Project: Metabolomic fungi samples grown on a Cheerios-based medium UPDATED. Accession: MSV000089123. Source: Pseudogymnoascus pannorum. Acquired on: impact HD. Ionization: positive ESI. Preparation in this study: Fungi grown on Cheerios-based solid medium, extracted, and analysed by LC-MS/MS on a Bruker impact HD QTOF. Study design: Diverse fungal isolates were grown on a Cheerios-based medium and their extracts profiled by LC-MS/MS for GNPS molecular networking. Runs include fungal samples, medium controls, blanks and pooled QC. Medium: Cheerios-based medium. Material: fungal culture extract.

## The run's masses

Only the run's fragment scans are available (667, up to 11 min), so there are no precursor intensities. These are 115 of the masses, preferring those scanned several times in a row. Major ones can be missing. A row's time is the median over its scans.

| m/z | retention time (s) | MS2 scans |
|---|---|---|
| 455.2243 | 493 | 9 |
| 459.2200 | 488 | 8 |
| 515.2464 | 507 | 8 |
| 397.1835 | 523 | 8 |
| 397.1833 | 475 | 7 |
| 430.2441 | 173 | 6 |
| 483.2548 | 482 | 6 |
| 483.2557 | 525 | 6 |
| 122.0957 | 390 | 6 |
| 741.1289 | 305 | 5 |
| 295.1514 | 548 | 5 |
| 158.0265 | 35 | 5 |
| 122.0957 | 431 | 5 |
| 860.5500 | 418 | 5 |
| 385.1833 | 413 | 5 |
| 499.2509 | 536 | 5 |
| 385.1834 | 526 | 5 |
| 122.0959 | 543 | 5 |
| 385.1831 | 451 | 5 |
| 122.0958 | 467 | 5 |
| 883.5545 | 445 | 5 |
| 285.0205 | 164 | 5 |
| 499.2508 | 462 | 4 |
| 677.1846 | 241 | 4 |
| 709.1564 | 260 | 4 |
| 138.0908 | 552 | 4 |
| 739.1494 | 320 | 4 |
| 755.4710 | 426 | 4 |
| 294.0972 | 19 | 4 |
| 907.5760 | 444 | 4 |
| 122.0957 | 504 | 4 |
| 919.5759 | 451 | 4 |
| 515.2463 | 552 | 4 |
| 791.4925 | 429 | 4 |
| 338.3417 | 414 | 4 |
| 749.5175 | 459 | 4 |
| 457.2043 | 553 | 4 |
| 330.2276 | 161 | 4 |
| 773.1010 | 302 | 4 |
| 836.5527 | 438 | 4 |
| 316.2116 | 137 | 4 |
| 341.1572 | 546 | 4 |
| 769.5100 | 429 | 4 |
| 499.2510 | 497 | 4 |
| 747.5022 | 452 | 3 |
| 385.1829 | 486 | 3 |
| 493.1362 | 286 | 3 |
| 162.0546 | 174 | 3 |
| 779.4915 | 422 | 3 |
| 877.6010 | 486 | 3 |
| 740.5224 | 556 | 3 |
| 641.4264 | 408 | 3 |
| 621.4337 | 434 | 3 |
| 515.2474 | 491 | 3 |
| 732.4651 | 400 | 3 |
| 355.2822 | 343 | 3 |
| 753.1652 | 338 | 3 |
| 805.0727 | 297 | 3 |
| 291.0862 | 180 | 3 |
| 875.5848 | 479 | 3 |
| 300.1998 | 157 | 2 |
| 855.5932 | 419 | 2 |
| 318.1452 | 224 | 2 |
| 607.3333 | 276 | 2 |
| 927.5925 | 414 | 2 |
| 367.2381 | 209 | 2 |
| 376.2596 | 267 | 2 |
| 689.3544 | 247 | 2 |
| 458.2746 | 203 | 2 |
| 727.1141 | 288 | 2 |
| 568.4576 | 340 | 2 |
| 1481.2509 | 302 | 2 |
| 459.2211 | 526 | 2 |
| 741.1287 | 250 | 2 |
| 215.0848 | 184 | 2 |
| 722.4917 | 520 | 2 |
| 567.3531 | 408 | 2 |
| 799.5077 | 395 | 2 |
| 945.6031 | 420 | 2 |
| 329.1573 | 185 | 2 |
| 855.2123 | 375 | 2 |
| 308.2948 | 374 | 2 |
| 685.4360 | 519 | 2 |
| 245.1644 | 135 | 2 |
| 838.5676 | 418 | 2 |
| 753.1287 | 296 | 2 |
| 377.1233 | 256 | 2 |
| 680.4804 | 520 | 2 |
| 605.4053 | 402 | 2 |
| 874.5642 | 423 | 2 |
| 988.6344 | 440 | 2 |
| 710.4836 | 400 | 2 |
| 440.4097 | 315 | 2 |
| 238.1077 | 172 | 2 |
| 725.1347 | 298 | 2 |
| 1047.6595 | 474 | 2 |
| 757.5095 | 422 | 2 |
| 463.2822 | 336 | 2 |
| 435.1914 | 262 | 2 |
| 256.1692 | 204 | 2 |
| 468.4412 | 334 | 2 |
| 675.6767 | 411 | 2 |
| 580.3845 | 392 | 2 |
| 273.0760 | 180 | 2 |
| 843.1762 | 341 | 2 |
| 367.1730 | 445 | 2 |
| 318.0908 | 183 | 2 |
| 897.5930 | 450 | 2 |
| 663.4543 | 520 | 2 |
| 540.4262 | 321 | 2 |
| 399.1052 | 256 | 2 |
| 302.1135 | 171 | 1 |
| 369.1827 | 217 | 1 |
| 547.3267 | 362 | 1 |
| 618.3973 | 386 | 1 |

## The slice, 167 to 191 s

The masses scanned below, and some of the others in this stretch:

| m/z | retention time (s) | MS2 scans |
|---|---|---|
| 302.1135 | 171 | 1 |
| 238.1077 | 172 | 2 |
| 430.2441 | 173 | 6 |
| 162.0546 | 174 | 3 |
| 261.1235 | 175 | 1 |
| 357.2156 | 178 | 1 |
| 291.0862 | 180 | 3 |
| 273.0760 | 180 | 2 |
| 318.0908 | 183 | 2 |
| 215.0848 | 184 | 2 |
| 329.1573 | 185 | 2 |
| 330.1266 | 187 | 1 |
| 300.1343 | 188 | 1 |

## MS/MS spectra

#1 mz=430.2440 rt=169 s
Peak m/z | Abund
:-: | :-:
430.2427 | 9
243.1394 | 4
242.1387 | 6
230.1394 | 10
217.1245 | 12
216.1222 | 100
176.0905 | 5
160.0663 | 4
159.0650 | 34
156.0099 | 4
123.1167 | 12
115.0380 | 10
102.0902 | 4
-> Likely COC(=O)CCC(=O)OCCN1C(C)(C)CC(OC(=O)CCC(=O)OC)CC1(C)C (C21H35NO8, [M+H]+). Confidence 0.77. Likely class: Carboxylic acids and derivatives.
Possible structures for C21H35NO8 [M+H]+ (probability):
COC(=O)CCC(=O)OCCN1C(C)(C)CC(OC(=O)CCC(=O)OC)CC1(C)C, p=0.77
none of these, p=0.23
Peaks:
102.0902: C5H12NO+
115.0380: C5H7O3+ (piece *C(=O)CCC(=O)OC)
123.1167: C9H15+
159.0650: C7H11O4+ (piece *CCOC(=O)CCC(=O)OC)
176.0905: C7H14NO4+
216.1222: C10H18NO4+
242.1387: C12H20NO4+
430.2427: precursor

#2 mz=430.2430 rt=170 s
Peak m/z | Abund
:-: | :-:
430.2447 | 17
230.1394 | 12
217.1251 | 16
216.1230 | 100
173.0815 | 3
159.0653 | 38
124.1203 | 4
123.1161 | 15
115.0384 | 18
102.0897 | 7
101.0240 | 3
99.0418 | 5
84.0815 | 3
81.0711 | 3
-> C21H36NO8+; most likely C21H35NO8 as [M+H]+. No structure assigned. This scan alone may not settle the call. Confidence 0.77.
Possible structures for C21H35NO8 [M+H]+ (probability):
COC(=O)CCC(=O)OCCN1C(C)(C)CC(OC(=O)CCC(=O)OC)CC1(C)C, p=0.35
none of these, p=0.65
Peaks:
115.0384: C5H7O3+
123.1161: C9H15+
159.0653: C7H11O4+
216.1230: C10H18NO4+
430.2447: precursor

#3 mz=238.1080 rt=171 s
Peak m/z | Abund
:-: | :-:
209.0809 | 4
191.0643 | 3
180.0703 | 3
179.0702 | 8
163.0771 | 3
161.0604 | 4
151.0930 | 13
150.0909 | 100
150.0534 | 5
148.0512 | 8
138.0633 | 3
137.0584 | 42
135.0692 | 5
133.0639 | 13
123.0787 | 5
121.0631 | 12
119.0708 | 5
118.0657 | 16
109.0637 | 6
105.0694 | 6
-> Low-mass fragments fit 150.0909 C9H12NO+, 105.0694 C8H9+. No formula scored well. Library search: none.

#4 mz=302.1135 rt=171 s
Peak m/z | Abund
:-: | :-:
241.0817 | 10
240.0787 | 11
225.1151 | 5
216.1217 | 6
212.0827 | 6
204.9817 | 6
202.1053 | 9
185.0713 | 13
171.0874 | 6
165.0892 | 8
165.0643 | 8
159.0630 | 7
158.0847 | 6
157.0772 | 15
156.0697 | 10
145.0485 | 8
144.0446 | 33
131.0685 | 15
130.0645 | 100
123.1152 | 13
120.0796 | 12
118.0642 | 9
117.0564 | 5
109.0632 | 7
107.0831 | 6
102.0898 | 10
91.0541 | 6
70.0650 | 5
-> Ion formula probably C15H16N3O4+. Confidence 0.57.
Peaks:
70.0650: C4H8N+
91.0541: C7H7+
118.0642: C8H8N+
120.0796: C8H10N+
130.0645: C9H8N+
144.0446: C9H6NO+
165.0643: C8H9N2O2+
185.0713: C11H9N2O+

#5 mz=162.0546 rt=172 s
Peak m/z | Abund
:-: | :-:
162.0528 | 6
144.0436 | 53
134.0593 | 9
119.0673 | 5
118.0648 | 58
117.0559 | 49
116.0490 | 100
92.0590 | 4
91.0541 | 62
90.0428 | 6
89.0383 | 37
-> [M+H]+, C9H7NO2, c1cccc2[nH]cc(C(=O)O)c12, Indole-3-carboxylic acid [level 2].
Peaks:
89.0383: C7H5+ (loss of C2H3NO2)
91.0541: C7H7+ (loss of C2HNO2)
116.0490: C8H6N+ (loss of CH2O2)
118.0648: C8H8N+ (loss of CO2)
144.0436: C9H6NO+ (loss of H2O)
162.0528: precursor

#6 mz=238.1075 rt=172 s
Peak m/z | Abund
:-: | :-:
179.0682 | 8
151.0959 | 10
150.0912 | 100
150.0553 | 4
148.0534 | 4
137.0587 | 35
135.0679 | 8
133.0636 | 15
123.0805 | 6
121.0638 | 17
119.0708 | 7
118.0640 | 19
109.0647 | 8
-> C12H16NO4+; most likely C12H15NO4 as [M+H]+. No structure assigned. Confidence 0.98. Likely class: Carboxylic acids and derivatives.
Peaks:
109.0647: C7H9O+
118.0640: C8H8N+
119.0708: C5H11O3+
121.0638: C8H9O+
133.0636: C9H9O+
137.0587: C8H9O2+
150.0553: C8H8NO2+ (loss of C4H8O2)
150.0912: C9H12NO+ (loss of C3H4O3)

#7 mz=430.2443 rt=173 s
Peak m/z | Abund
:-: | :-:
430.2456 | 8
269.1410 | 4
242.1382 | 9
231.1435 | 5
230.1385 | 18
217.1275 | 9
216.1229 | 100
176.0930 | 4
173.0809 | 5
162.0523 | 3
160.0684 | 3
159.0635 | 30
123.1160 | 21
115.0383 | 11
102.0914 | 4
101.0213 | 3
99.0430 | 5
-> Likely COC(=O)CCC(=O)OCCN1C(C)(C)CC(OC(=O)CCC(=O)OC)CC1(C)C (C21H35NO8, [M+H]+). Confidence 0.76. Likely class: Carboxylic acids and derivatives.
Possible structures for C21H35NO8 [M+H]+ (probability):
COC(=O)CCC(=O)OCCN1C(C)(C)CC(OC(=O)CCC(=O)OC)CC1(C)C, p=0.76
none of these, p=0.24
Peaks:
99.0430: C5H7O2+
102.0914: C5H12NO+
115.0383: C5H7O3+ (piece *C(=O)CCC(=O)OC)
123.1160: C9H15+
173.0809: C8H13O4+
216.1229: C10H18NO4+
230.1385: C11H20NO4+
242.1382: C12H20NO4+
430.2456: precursor

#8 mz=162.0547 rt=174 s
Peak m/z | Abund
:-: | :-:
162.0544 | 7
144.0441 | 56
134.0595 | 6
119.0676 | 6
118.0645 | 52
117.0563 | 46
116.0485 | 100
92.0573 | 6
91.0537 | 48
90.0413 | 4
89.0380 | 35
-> Indole-3-carboxylic acid, C9H7NO2, [M+H]+, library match (level 2). SMILES O=C(O)c1c[nH]c2ccccc12.
Peaks:
89.0380: C7H5+ (loss of C2H3NO2)
91.0537: C7H7+ (loss of C2HNO2)
116.0485: C8H6N+ (loss of CH2O2)
117.0563: C8H7N+•
118.0645: C8H8N+ (loss of CO2)
144.0441: C9H6NO+ (loss of H2O)
162.0544: precursor

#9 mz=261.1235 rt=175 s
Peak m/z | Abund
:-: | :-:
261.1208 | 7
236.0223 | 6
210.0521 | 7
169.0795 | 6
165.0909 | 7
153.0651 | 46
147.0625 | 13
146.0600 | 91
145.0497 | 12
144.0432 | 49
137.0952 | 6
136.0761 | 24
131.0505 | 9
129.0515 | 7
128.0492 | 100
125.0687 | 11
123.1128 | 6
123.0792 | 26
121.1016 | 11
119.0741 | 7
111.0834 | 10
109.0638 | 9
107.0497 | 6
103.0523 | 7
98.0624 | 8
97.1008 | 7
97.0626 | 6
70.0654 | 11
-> C14H17N2O3+; most likely C14H16N2O3 as [M+H]+. No structure assigned. Confidence 0.93.
Peaks:
70.0654: C4H8N+
97.1008: C7H13+
107.0497: C7H7O+
109.0638: C7H9O+
121.1016: C9H13+
128.0492: C9H6N+
136.0761: C8H10NO+
137.0952: C9H13O+
144.0432: C9H6NO+
146.0600: C9H8NO+
153.0651: C7H9N2O2+
165.0909: C10H13O2+ (loss of C4H4N2O)
261.1208: precursor

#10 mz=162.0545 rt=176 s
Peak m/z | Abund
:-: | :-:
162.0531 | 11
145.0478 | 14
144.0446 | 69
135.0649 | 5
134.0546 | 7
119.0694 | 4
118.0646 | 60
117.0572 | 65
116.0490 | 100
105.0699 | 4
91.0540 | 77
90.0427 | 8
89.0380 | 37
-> Level 2: Indole-3-carboxylic acid | C9H7NO2 | [M+H]+ | O=C(O)c1c[nH]c2ccccc12.
Peaks:
89.0380: C7H5+ (loss of C2H3NO2)
91.0540: C7H7+ (loss of C2HNO2)
116.0490: C8H6N+ (loss of CH2O2)
117.0572: C8H7N+•
118.0646: C8H8N+ (loss of CO2)
144.0446: C9H6NO+ (loss of H2O)
162.0531: precursor

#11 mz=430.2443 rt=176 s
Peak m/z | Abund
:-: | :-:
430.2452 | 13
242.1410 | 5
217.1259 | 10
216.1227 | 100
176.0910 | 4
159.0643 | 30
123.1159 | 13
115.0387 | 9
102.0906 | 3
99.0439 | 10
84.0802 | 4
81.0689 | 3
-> Likely COC(=O)CCC(=O)OCCN1C(C)(C)CC(OC(=O)CCC(=O)OC)CC1(C)C (C21H35NO8, [M+H]+). Confidence 0.78.
Possible structures for C21H35NO8 [M+H]+ (probability):
COC(=O)CCC(=O)OCCN1C(C)(C)CC(OC(=O)CCC(=O)OC)CC1(C)C, p=0.78
none of these, p=0.22
Peaks:
84.0802: C5H10N+ tetrahydropyridinium (piperidine type)
99.0439: C5H7O2+
115.0387: C5H7O3+ (piece *C(=O)CCC(=O)OC)
123.1159: C9H15+
159.0643: C7H11O4+ (piece *CCOC(=O)CCC(=O)OC)
216.1227: C10H18NO4+
430.2452: precursor

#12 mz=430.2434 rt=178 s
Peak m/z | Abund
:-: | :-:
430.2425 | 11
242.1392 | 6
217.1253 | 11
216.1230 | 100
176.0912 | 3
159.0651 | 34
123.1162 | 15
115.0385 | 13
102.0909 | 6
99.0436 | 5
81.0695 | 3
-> Likely COC(=O)CCC(=O)OCCN1C(C)(C)CC(OC(=O)CCC(=O)OC)CC1(C)C (C21H35NO8, [M+H]+). Confidence 0.78.
Possible structures for C21H35NO8 [M+H]+ (probability):
COC(=O)CCC(=O)OCCN1C(C)(C)CC(OC(=O)CCC(=O)OC)CC1(C)C, p=0.78
none of these, p=0.22
Peaks:
99.0436: C5H7O2+
102.0909: C5H12NO+
115.0385: C5H7O3+ (piece *C(=O)CCC(=O)OC)
123.1162: C9H15+
159.0651: C7H11O4+ (piece *CCOC(=O)CCC(=O)OC)
216.1230: C10H18NO4+
430.2425: precursor

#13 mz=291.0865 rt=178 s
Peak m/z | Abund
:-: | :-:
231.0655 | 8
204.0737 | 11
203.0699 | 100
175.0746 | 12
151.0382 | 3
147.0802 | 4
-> C15H15O6+; most likely C15H14O6 as [M+H]+. No structure assigned. Confidence 0.94.
Peaks:
175.0746: C11H11O2+
203.0699: C12H11O3+ (loss of C3H4O3)

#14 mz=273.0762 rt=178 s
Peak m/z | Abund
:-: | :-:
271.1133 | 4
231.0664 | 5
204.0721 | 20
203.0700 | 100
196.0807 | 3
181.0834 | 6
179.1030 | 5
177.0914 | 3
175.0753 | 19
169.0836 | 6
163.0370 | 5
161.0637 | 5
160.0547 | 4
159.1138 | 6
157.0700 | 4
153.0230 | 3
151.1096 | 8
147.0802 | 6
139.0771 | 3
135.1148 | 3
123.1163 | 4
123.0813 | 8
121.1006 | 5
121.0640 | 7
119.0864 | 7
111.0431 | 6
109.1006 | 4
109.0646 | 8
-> Comes out with scan 13, and the two masses fit one molecule, C15H14O6, as [M+H]+ there and [M+H-H2O]+ here. So this ion is probably C15H13O5+.
Peaks:
109.0646: C7H9O+
111.0431: C6H7O2+
121.0640: C8H9O+
175.0753: C11H11O2+ (loss of C4H2O3)
203.0700: C12H11O3+ (loss of C3H2O2)

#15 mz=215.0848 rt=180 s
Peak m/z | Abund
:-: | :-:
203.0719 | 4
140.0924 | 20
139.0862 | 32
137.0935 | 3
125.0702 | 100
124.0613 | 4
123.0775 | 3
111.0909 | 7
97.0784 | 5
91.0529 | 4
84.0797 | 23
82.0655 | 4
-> Low-mass fragments fit 140.0924 C5H10N5+, 139.0862 C7H11N2O+, 125.0702 C6H9N2O+, 111.0909 C6H11N2+. Candidate ion formulas, none certain: C9H15N2O2S+ 0.17. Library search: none.

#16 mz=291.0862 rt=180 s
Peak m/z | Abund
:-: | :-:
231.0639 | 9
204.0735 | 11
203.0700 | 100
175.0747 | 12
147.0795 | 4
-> C15H15O6+; most likely C15H14O6 as [M+H]+. No structure assigned. Confidence 0.94.
Peaks:
175.0747: C11H11O2+
203.0700: C12H11O3+ (loss of C3H4O3)
231.0639: C13H11O4+ (loss of C2H4O2)

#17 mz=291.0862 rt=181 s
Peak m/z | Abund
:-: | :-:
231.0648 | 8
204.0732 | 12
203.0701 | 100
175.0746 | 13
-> C15H15O6+; most likely C15H14O6 as [M+H]+. No structure assigned. Confidence 0.94.
Peaks:
175.0746: C11H11O2+
203.0701: C12H11O3+ (loss of C3H4O3)
231.0648: C13H11O4+ (loss of C2H4O2)

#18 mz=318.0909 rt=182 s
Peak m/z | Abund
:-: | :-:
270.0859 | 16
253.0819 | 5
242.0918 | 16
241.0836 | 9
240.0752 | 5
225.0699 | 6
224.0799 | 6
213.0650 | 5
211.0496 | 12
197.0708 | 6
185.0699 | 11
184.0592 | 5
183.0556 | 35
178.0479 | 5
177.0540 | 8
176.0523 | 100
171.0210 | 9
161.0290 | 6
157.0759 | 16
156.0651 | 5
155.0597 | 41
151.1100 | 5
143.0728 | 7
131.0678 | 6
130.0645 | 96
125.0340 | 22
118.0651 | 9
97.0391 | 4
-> C15H16N3O3S+; most likely C15H15N3O3S as [M+H]+. No structure assigned. Confidence 0.98.
Peaks:
97.0391: C4H5N2O+
118.0651: C8H8N+
125.0340: C5H5N2O2+
130.0645: C9H8N+
155.0597: C10H7N2+
157.0759: C10H9N2+
171.0210: C6H7N2O2S+
176.0523: C10H10NS+
183.0556: C11H7N2O+
185.0699: C11H9N2O+
197.0708: C12H9N2O+
211.0496: C12H7N2O2+
213.0650: C12H9N2O2+
240.0752: C13H10N3O2+ (loss of C2H6OS)
242.0918: C13H12N3O2+ (loss of C2H4OS)
270.0859: C14H12N3O3+ (loss of CH4S)

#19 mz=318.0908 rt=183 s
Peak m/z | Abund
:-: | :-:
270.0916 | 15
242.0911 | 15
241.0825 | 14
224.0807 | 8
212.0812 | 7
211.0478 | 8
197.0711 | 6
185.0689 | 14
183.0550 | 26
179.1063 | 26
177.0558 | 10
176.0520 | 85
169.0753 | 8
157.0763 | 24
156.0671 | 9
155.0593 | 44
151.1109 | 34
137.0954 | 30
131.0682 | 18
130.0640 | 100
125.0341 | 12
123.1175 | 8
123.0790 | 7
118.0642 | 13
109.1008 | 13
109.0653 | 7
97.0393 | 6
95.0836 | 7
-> C15H16N3O3S+; most likely C15H15N3O3S as [M+H]+. No structure assigned. Confidence 0.96.
Peaks:
97.0393: C4H5N2O+
109.0653: C7H9O+
118.0642: C8H8N+
125.0341: C5H5N2O2+
130.0640: C9H8N+
137.0954: C9H13O+
155.0593: C10H7N2+
157.0763: C10H9N2+
169.0753: C11H9N2+
176.0520: C10H10NS+
183.0550: C11H7N2O+
197.0711: C12H9N2O+
212.0812: C12H10N3O+
224.0807: C13H10N3O+ (loss of C2H6O2S)
242.0911: C13H12N3O2+ (loss of C2H4OS)

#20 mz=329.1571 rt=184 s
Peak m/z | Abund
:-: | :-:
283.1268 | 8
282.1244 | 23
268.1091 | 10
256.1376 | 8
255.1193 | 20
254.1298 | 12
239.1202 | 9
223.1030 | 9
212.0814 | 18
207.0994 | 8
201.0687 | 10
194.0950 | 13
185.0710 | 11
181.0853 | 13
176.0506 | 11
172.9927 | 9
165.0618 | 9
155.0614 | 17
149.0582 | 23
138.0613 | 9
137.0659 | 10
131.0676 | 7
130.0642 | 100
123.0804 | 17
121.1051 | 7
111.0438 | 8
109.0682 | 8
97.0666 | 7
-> Low-mass fragments fit 130.0642 C9H8N+, 111.0438 C6H7O2+. No formula scored well. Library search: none.

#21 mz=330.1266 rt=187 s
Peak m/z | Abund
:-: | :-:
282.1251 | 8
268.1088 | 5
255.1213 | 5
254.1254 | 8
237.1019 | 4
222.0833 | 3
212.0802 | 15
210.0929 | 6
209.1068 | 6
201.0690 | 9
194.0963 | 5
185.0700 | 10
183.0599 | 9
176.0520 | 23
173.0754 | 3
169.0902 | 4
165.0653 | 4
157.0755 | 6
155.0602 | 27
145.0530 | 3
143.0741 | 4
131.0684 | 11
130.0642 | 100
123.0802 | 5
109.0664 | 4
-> Ion formula probably C17H20N3O2S+. Confidence 0.76.
Peaks:
130.0642: C9H8N+
155.0602: C10H7N2+
157.0755: C10H9N2+
165.0653: C8H9N2O2+
176.0520: C10H10NS+
185.0700: C11H9N2O+
194.0963: C14H12N+
209.1068: C14H13N2+
212.0802: C12H10N3O+
237.1019: C15H13N2O+ (loss of C2H7NOS)

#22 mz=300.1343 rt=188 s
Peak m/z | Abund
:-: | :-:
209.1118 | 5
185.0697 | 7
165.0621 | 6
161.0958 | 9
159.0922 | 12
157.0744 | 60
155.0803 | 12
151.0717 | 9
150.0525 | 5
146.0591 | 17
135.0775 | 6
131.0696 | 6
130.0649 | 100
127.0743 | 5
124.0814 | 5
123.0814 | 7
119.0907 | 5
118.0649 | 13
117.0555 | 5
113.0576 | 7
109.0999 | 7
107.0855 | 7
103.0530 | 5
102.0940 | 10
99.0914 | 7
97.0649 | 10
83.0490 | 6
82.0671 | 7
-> C16H18N3O3+; most likely C16H17N3O3 as [M+H]+. No structure assigned. Confidence 0.80.
Peaks:
83.0490: C5H7O+
97.0649: C6H9O+
99.0914: C5H11N2+
103.0530: C8H7+
107.0855: C8H11+
109.0999: C8H13+
118.0649: C8H8N+
127.0743: C7H11O2+
130.0649: C9H8N+
146.0591: C9H8NO+
155.0803: C7H11N2O2+
161.0958: C11H13O+
185.0697: C11H9N2O+

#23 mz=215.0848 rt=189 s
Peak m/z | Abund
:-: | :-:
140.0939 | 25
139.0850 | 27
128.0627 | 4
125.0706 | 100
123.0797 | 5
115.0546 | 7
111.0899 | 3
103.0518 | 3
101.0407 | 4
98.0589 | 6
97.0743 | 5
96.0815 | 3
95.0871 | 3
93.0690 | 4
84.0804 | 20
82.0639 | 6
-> Low-mass fragments fit 125.0706 C6H9N2O+, 84.0804 C5H10N+. Candidate ion formulas, none certain: C9H15N2O2S+ 0.46. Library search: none.

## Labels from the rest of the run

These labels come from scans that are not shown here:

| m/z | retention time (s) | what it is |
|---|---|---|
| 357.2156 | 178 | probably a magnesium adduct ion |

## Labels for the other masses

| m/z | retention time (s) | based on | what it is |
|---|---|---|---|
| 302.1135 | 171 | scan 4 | tentatively C15H16N3O4+ |
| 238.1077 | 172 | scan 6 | probably C12H15NO4 [M+H]+ |
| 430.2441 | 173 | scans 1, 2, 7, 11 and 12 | likely COC(=O)CCC(=O)OCCN1C(C)(C)CC(OC(=O)CCC(=O)OC)CC1(C)C, C21H35NO8 [M+H]+, usually a lab contaminant |
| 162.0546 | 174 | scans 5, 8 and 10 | putatively Indole-3-carboxylic acid, C9H7NO2 [M+H]+ |
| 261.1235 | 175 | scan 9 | probably C14H16N2O3 [M+H]+ |
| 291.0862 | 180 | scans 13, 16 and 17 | probably C15H14O6 [M+H]+ |
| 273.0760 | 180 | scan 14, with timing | probably [M+H-H2O]+ of the molecule that gives 291.0862 (C15H14O6) |
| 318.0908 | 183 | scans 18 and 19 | probably C15H15N3O3S [M+H]+ |
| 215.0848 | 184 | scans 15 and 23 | unassigned |
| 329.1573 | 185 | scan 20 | unassigned |
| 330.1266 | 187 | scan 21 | tentatively C17H20N3O2S+ |
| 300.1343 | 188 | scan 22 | probably C16H17N3O3 [M+H]+ |

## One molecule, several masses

- At 180 s, 2 masses probably come from one molecule, C15H14O6: 291.0862 [M+H]+ and 273.0760 [M+H-H2O]+.